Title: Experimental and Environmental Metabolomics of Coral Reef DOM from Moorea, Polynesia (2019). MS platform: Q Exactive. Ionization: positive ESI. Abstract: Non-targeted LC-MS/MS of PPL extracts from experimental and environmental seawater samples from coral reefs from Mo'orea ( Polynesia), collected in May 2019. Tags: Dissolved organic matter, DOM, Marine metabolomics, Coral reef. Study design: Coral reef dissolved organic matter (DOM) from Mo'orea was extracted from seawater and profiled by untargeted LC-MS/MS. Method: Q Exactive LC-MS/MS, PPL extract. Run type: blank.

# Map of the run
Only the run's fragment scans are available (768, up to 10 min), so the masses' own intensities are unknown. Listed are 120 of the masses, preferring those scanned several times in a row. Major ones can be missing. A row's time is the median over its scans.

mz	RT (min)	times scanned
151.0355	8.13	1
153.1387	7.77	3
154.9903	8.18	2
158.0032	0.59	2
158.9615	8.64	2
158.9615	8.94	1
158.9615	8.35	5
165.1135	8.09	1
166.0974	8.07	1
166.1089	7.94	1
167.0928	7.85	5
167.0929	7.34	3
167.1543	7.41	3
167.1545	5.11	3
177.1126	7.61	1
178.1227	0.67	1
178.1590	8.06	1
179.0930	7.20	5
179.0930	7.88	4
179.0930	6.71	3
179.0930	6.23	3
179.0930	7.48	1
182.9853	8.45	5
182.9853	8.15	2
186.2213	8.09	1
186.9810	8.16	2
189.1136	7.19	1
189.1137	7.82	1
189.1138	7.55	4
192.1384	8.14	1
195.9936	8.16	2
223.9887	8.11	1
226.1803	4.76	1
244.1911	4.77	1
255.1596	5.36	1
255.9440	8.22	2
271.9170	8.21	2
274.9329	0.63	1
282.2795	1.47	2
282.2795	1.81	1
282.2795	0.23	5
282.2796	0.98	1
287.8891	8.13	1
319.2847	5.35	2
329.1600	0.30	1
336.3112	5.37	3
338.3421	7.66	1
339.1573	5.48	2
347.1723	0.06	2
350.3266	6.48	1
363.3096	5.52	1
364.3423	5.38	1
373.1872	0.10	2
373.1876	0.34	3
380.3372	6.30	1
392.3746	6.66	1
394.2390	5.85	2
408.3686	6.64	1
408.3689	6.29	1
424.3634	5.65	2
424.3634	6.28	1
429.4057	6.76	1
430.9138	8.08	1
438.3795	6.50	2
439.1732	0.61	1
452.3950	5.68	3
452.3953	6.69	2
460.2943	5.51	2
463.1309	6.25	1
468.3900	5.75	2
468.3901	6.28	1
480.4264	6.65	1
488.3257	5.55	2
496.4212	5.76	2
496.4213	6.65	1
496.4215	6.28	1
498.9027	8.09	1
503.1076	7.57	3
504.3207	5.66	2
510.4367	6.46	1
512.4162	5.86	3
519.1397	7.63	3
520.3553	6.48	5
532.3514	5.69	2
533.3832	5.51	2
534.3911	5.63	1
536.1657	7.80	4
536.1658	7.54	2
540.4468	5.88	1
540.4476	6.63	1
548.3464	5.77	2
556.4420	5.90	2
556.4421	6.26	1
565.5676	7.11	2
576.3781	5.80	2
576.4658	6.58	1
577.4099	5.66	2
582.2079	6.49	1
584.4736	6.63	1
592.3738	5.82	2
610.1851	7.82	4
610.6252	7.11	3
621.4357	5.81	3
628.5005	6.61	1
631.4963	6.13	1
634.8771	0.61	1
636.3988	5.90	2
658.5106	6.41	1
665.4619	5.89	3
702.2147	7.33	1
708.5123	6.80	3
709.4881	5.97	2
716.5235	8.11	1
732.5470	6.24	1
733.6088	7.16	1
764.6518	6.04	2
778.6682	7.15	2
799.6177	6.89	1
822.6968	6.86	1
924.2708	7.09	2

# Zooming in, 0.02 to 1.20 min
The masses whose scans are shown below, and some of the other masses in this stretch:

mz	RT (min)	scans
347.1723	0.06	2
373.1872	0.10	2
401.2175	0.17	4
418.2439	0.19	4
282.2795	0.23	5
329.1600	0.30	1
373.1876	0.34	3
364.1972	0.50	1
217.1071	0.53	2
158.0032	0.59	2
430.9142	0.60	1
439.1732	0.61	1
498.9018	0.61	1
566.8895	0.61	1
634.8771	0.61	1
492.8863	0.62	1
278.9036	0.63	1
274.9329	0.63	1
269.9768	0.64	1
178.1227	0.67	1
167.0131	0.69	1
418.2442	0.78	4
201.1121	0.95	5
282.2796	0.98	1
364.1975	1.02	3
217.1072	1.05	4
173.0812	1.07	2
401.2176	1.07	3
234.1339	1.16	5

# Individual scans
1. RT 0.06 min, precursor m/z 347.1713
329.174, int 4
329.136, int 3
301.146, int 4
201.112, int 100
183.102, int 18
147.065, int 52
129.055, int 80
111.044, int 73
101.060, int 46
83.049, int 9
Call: C16H27O8+; most likely C16H26O8 as [M+H]+. No structure assigned. (p = 0.92).
Structure candidates for C16H26O8 [M+H]+, most likely first:
  6-[4-(5-carboxypentanoyloxy)butoxy]-6-oxohexanoic acid, O=C(O)CCCCC(=O)OCCCCOC(=O)CCCCC(=O)O, p=0.18
  6-[3-(5-carboxypentanoyloxy)butoxy]-6-oxohexanoic acid, CC(CCOC(=O)CCCCC(=O)O)OC(=O)CCCCC(=O)O, p=0.06
  something else, p=0.76
Peaks:
  83.049: C5H7O+
  101.060: C5H9O2+
  111.044: C6H7O2+
  129.055: C6H9O3+
  147.065: C6H11O4+
  183.102: C10H15O3+
  201.112: C10H17O4+

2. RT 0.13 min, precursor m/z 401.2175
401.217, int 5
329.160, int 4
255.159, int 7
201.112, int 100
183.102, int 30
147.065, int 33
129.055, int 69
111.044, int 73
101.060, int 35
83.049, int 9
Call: The ion is C20H33O8+. (p = 1.00). Likely class: Carboxylic acids and derivatives.
Peaks:
  83.049: C5H7O+
  101.060: C5H9O2+
  111.044: C6H7O2+
  129.055: C6H9O3+
  147.065: C6H11O4+
  183.102: C10H15O3+
  201.112: C10H17O4+
  255.159: C14H23O4+
  329.160: C16H25O7+
  401.217: C20H33O8+ (precursor)

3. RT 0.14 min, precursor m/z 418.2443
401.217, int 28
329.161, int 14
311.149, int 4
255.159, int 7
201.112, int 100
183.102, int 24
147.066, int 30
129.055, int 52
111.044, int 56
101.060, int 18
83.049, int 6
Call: The ion is C20H36NO8+. (p = 1.00).
Peaks:
  83.049: C5H7O+
  101.060: C5H9O2+
  111.044: C6H7O2+
  129.055: C6H9O3+
  147.066: C6H11O4+
  183.102: C10H15O3+
  201.112: C10H17O4+
  255.159: C14H23O4+
  329.161: C16H25O7+
  401.217: C20H33O8+

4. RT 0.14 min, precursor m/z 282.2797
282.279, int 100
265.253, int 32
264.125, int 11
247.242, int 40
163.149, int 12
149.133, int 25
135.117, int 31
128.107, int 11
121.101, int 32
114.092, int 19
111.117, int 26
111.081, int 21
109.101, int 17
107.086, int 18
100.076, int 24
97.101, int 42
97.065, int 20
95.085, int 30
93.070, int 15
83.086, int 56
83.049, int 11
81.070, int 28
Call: A weak lead: FA 18:1 amide, C18H35NO, [M+H]+. (p = 0.52).
Peaks:
  81.070: C6H9+
  83.049: C5H7O+
  83.086: C6H11+
  93.070: C7H9+
  95.085: C7H11+
  97.065: C6H9O+
  97.101: C7H13+
  100.076: C5H10NO+
  107.086: C8H11+
  109.101: C8H13+
  111.081: C7H11O+
  111.117: C8H15+
  114.092: C6H12NO+
  121.101: C9H13+
  128.107: C7H14NO+
  135.117: C10H15+
  149.133: C11H17+
  247.242: C18H31+
  265.253: C18H33O+
  282.279: C18H36NO+ (precursor)

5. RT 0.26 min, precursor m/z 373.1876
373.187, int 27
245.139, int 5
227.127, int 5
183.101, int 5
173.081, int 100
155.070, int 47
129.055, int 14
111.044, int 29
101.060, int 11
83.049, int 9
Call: C18H29O8+; most likely C18H28O8 as [M+H]+. No structure assigned. (p = 0.87).
Structure candidates for C18H28O8 [M+H]+, most likely first:
  O=C1CCCCC(=O)OCCOC(=O)CCCCC(=O)OCCCCO1 (in silico), p=0.12
  O=C1CCCCC(=O)OCCCCOC(=O)CCC(=O)OCCCCO1 (in silico), p=0.03
  something else, p=0.85
Peaks:
  83.049: C5H7O+
  101.060: C5H9O2+
  111.044: C6H7O2+
  129.055: C6H9O3+
  155.070: C8H11O3+
  173.081: C8H13O4+
  183.101: C10H15O3+
  227.127: C12H19O4+
  245.139: C12H21O5+
  373.187: C18H29O8+ (precursor)

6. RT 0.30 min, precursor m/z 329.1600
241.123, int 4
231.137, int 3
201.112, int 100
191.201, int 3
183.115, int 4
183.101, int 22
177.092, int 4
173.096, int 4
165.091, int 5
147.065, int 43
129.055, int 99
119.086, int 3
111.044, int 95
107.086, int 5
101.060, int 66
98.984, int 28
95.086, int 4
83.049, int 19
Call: The ion is C16H25O7+. (p = 0.99).
Structure candidates for C16H26O8 [M+H-H2O]+, most likely first:
  6-[4-(5-carboxypentanoyloxy)butoxy]-6-oxohexanoic acid, O=C(O)CCCCC(=O)OCCCCOC(=O)CCCCC(=O)O, p=0.31
  6-[3-(5-carboxypentanoyloxy)butoxy]-6-oxohexanoic acid, CC(CCOC(=O)CCCCC(=O)O)OC(=O)CCCCC(=O)O, p=0.12
  CC(COC(=O)CCCCC(=O)O)COC(=O)CCCCC(=O)O, p=0.12
  something else, p=0.45
Peaks:
  83.049: C5H7O+
  101.060: C5H9O2+
  107.086: C8H11+
  111.044: C6H7O2+
  129.055: C6H9O3+
  147.065: C6H11O4+
  165.091: C10H13O2+
  183.101: C10H15O3+
  201.112: C10H17O4+

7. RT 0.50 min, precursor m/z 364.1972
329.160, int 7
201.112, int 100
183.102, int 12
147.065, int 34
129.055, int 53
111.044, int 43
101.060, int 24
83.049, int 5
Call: C16H30NO8+; most likely C16H26O8 as [M+NH4]+. No structure assigned. (p = 1.00). Likely class: Carboxylic acids and derivatives.
Structure candidates for C16H26O8 [M+NH4]+, most likely first:
  6-[4-(5-carboxypentanoyloxy)butoxy]-6-oxohexanoic acid, O=C(O)CCCCC(=O)OCCCCOC(=O)CCCCC(=O)O, p=0.61
  6-[3-(5-carboxypentanoyloxy)butoxy]-6-oxohexanoic acid, CC(CCOC(=O)CCCCC(=O)O)OC(=O)CCCCC(=O)O, p=0.15
  something else, p=0.24
Peaks:
  83.049: C5H7O+
  101.060: C5H9O2+
  111.044: C6H7O2+
  129.055: C6H9O3+
  147.065: C6H11O4+
  183.102: C10H15O3+
  201.112: C10H17O4+
  329.160: C16H25O7+

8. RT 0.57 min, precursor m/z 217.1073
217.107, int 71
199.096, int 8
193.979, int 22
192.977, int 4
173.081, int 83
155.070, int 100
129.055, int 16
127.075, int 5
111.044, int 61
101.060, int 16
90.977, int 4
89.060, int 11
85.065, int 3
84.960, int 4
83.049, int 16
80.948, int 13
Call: Tentatively Lactone G (AA-DEG), O=C1CCCCC(=O)OCCOCCO1 (C10H16O5, [M+H]+). (p = 0.50).
Structure candidates for C10H16O5 [M+H]+, most likely first:
  Lactone G (AA-DEG), O=C1CCCCC(=O)OCCOCCO1, p=0.50
  something else, p=0.50
Peaks:
  83.049: C5H7O+
  89.060: C4H9O2+
  101.060: C5H9O2+
  111.044: C6H7O2+
  127.075: C7H11O2+
  129.055: C6H9O3+
  155.070: C8H11O3+
  173.081: C8H13O4+
  199.096: C10H15O4+
  217.107: C10H17O5+ (precursor)

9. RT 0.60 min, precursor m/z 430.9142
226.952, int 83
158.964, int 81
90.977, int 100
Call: Likely salt cluster ion. (p = 0.80)

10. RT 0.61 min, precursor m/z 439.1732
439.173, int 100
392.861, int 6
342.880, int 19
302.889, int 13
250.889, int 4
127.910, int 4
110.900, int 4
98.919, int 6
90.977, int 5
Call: The ion is C20H32KO8+. Another ion of the same compound would help confirm this.

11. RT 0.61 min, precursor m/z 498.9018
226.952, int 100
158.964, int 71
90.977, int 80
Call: Likely salt cluster ion. (p = 0.96)

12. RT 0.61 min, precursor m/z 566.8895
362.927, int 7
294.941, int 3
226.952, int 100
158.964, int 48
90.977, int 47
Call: Likely salt cluster ion. (p = 0.80)

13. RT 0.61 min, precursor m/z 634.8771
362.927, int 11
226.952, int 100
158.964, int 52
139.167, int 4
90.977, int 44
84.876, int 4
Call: Likely salt cluster ion. (p = 0.80)

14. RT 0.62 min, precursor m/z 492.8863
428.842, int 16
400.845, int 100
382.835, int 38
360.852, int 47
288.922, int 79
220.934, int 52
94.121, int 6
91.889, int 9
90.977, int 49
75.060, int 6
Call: Likely inorganic or metal-containing ion. (p = 0.80)

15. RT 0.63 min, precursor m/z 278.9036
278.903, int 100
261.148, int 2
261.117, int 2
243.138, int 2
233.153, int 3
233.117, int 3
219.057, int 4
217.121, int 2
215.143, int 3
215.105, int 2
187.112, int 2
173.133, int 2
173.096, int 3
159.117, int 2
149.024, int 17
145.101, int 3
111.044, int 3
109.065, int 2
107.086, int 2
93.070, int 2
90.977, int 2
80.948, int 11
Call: No confident formula. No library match.

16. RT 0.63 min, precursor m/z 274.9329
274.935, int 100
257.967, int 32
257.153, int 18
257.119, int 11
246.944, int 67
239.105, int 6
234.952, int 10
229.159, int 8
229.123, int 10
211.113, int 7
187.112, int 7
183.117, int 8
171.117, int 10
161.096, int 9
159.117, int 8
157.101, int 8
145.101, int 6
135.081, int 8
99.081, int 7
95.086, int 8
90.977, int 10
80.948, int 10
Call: Likely inorganic or metal-containing ion. (p = 0.80)

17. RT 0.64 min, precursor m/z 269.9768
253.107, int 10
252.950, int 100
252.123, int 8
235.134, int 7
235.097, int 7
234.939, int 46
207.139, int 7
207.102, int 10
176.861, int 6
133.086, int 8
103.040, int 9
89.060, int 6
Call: Tentative composition C10H9BrNO3+. This scan alone may not settle the call. (p = 0.78).
Peaks:
  103.040: C4H7O3+
  252.950: C10H6BrO3+

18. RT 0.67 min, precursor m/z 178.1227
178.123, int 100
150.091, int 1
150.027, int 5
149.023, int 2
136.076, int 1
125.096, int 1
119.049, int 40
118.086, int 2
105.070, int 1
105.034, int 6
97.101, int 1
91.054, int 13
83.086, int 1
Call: Tentatively trimethyl(phenacyl)azanium, C[N+](C)(C)CC(=O)c1ccccc1 (C11H16NO, [M]+). (p = 0.50).
Structure candidates for C11H16NO [M]+, most likely first:
  trimethyl(phenacyl)azanium, C[N+](C)(C)CC(=O)c1ccccc1, p=0.50
  something else, p=0.50
Peaks:
  91.054: C7H7+
  105.034: C7H5O+
  119.049: C8H7O+
  178.123: C11H16NO+ (precursor)

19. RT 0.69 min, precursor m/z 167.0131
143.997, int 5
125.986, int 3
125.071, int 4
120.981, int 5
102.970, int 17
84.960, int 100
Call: Likely inorganic or metal-containing ion. (p = 0.80)

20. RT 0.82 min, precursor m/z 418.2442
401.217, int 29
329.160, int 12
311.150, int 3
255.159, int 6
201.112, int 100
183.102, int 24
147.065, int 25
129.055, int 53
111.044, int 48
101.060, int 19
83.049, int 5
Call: The ion is C20H36NO8+. (p = 1.00).
Peaks:
  83.049: C5H7O+
  101.060: C5H9O2+
  111.044: C6H7O2+
  129.055: C6H9O3+
  147.065: C6H11O4+
  183.102: C10H15O3+
  201.112: C10H17O4+
  255.159: C14H23O4+
  329.160: C16H25O7+
  401.217: C20H33O8+

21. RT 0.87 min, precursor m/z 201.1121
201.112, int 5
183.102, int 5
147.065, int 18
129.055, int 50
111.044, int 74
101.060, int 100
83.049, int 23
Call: The ion is C10H17O4+. May be an in-source fragment. (p = 1.00).
Peaks:
  83.049: C5H7O+
  101.060: C5H9O2+
  111.044: C6H7O2+
  129.055: C6H9O3+
  147.065: C6H11O4+
  183.102: C10H15O3+
  201.112: C10H17O4+ (precursor)

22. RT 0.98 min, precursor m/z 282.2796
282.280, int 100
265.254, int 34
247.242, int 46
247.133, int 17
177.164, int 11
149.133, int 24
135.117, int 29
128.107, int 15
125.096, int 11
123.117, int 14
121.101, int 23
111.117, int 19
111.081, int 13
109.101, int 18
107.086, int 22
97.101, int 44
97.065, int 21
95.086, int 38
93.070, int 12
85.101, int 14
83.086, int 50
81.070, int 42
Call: A weak lead: FA 18:1 amide, C18H35NO, [M+H]+. (p = 0.52).
Peaks:
  81.070: C6H9+
  83.086: C6H11+
  85.101: C6H13+
  93.070: C7H9+
  95.086: C7H11+
  97.065: C6H9O+
  97.101: C7H13+
  107.086: C8H11+
  109.101: C8H13+
  111.081: C7H11O+
  111.117: C8H15+
  121.101: C9H13+
  123.117: C9H15+
  125.096: C8H13O+
  128.107: C7H14NO+
  135.117: C10H15+
  149.133: C11H17+
  247.242: C18H31+
  265.254: C18H33O+
  282.280: C18H36NO+ (precursor)

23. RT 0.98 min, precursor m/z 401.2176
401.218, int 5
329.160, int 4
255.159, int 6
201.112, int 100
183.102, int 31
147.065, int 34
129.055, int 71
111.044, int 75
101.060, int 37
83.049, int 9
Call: The ion is C20H33O8+. (p = 1.00).
Peaks:
  83.049: C5H7O+
  101.060: C5H9O2+
  111.044: C6H7O2+
  129.055: C6H9O3+
  147.065: C6H11O4+
  183.102: C10H15O3+
  201.112: C10H17O4+
  255.159: C14H23O4+
  329.160: C16H25O7+
  401.218: C20H33O8+ (precursor)

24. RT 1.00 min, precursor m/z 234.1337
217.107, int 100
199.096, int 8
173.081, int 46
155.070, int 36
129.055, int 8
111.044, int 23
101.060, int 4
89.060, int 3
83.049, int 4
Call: The ion is C10H20NO5+. (p = 1.00).
Peaks:
  83.049: C5H7O+
  111.044: C6H7O2+
  129.055: C6H9O3+
  155.070: C8H11O3+
  173.081: C8H13O4+
  199.096: C10H15O4+
  217.107: C10H17O5+

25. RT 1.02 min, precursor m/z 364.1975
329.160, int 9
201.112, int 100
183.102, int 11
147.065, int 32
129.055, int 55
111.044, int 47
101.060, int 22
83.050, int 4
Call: C16H30NO8+; most likely C16H26O8 as [M+NH4]+. No structure assigned. (p = 1.00).
Structure candidates for C16H26O8 [M+NH4]+, most likely first:
  6-[4-(5-carboxypentanoyloxy)butoxy]-6-oxohexanoic acid, O=C(O)CCCCC(=O)OCCCCOC(=O)CCCCC(=O)O, p=0.61
  6-[3-(5-carboxypentanoyloxy)butoxy]-6-oxohexanoic acid, CC(CCOC(=O)CCCCC(=O)O)OC(=O)CCCCC(=O)O, p=0.15
  something else, p=0.24
Peaks:
  83.050: C5H7O+
  101.060: C5H9O2+
  111.044: C6H7O2+
  129.055: C6H9O3+
  147.065: C6H11O4+
  183.102: C10H15O3+
  201.112: C10H17O4+
  329.160: C16H25O7+

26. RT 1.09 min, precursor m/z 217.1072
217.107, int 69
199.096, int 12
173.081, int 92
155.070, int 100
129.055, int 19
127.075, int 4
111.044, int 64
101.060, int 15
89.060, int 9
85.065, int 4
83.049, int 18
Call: The ion is C10H17O5+. (p = 0.99).
Peaks:
  83.049: C5H7O+
  89.060: C4H9O2+
  101.060: C5H9O2+
  111.044: C6H7O2+
  127.075: C7H11O2+
  129.055: C6H9O3+
  155.070: C8H11O3+
  173.081: C8H13O4+
  199.096: C10H15O4+
  217.107: C10H17O5+ (precursor)

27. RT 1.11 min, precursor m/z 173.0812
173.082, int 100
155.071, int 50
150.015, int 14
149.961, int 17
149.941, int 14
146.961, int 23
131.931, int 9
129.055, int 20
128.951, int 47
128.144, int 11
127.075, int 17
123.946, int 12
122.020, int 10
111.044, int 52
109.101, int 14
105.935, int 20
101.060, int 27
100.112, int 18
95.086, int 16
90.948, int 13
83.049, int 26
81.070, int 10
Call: The ion is C8H13O4+. May be an in-source fragment.

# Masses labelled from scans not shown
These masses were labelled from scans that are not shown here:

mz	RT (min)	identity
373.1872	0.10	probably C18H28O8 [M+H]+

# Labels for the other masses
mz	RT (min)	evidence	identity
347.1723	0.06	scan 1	probably C16H26O8 [M+H]+
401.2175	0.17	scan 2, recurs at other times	C20H33O8+ (perhaps background, or a peak's tail)
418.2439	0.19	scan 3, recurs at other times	C20H36NO8+ (perhaps background, or a peak's tail)
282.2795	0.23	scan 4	tentatively FA 18:1 amide, C18H35NO [M+H]+, usually a lab contaminant
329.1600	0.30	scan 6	C16H25O7+
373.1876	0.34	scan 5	probably C18H28O8 [M+H]+
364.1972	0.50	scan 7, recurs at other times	probably C16H26O8 [M+NH4]+ (perhaps background, or a peak's tail)
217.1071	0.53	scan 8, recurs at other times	tentatively Lactone G (AA-DEG), C10H16O5 [M+H]+, usually a lab contaminant (perhaps background, or a peak's tail)
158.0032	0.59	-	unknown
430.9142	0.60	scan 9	probably a salt cluster ion
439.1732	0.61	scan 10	probably C20H32KO8+
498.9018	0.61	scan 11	probably a salt cluster ion
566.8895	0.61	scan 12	probably a salt cluster ion
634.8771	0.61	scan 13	probably a salt cluster ion
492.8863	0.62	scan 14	probably an inorganic or metal-containing ion
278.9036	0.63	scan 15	unknown
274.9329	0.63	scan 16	probably an inorganic or metal-containing ion
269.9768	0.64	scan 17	tentatively C10H9BrNO3+
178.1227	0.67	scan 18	tentatively trimethyl(phenacyl)azanium, C11H16NO [M]+
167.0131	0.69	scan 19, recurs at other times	probably an inorganic or metal-containing ion (perhaps background, or a peak's tail)
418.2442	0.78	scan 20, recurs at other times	C20H36NO8+ (perhaps background, or a peak's tail)
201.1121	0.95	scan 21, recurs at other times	C10H17O4+ (perhaps background, or a peak's tail)
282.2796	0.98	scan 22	tentatively FA 18:1 amide, C18H35NO [M+H]+, usually a lab contaminant
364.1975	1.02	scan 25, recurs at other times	probably C16H26O8 [M+NH4]+ (perhaps background, or a peak's tail)
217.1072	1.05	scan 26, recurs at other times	C10H17O5+ (perhaps background, or a peak's tail)
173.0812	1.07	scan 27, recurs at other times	probably C8H13O4+ (perhaps background, or a peak's tail)
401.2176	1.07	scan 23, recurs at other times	C20H33O8+ (perhaps background, or a peak's tail)
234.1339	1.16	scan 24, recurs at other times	C10H20NO5+ (perhaps background, or a peak's tail)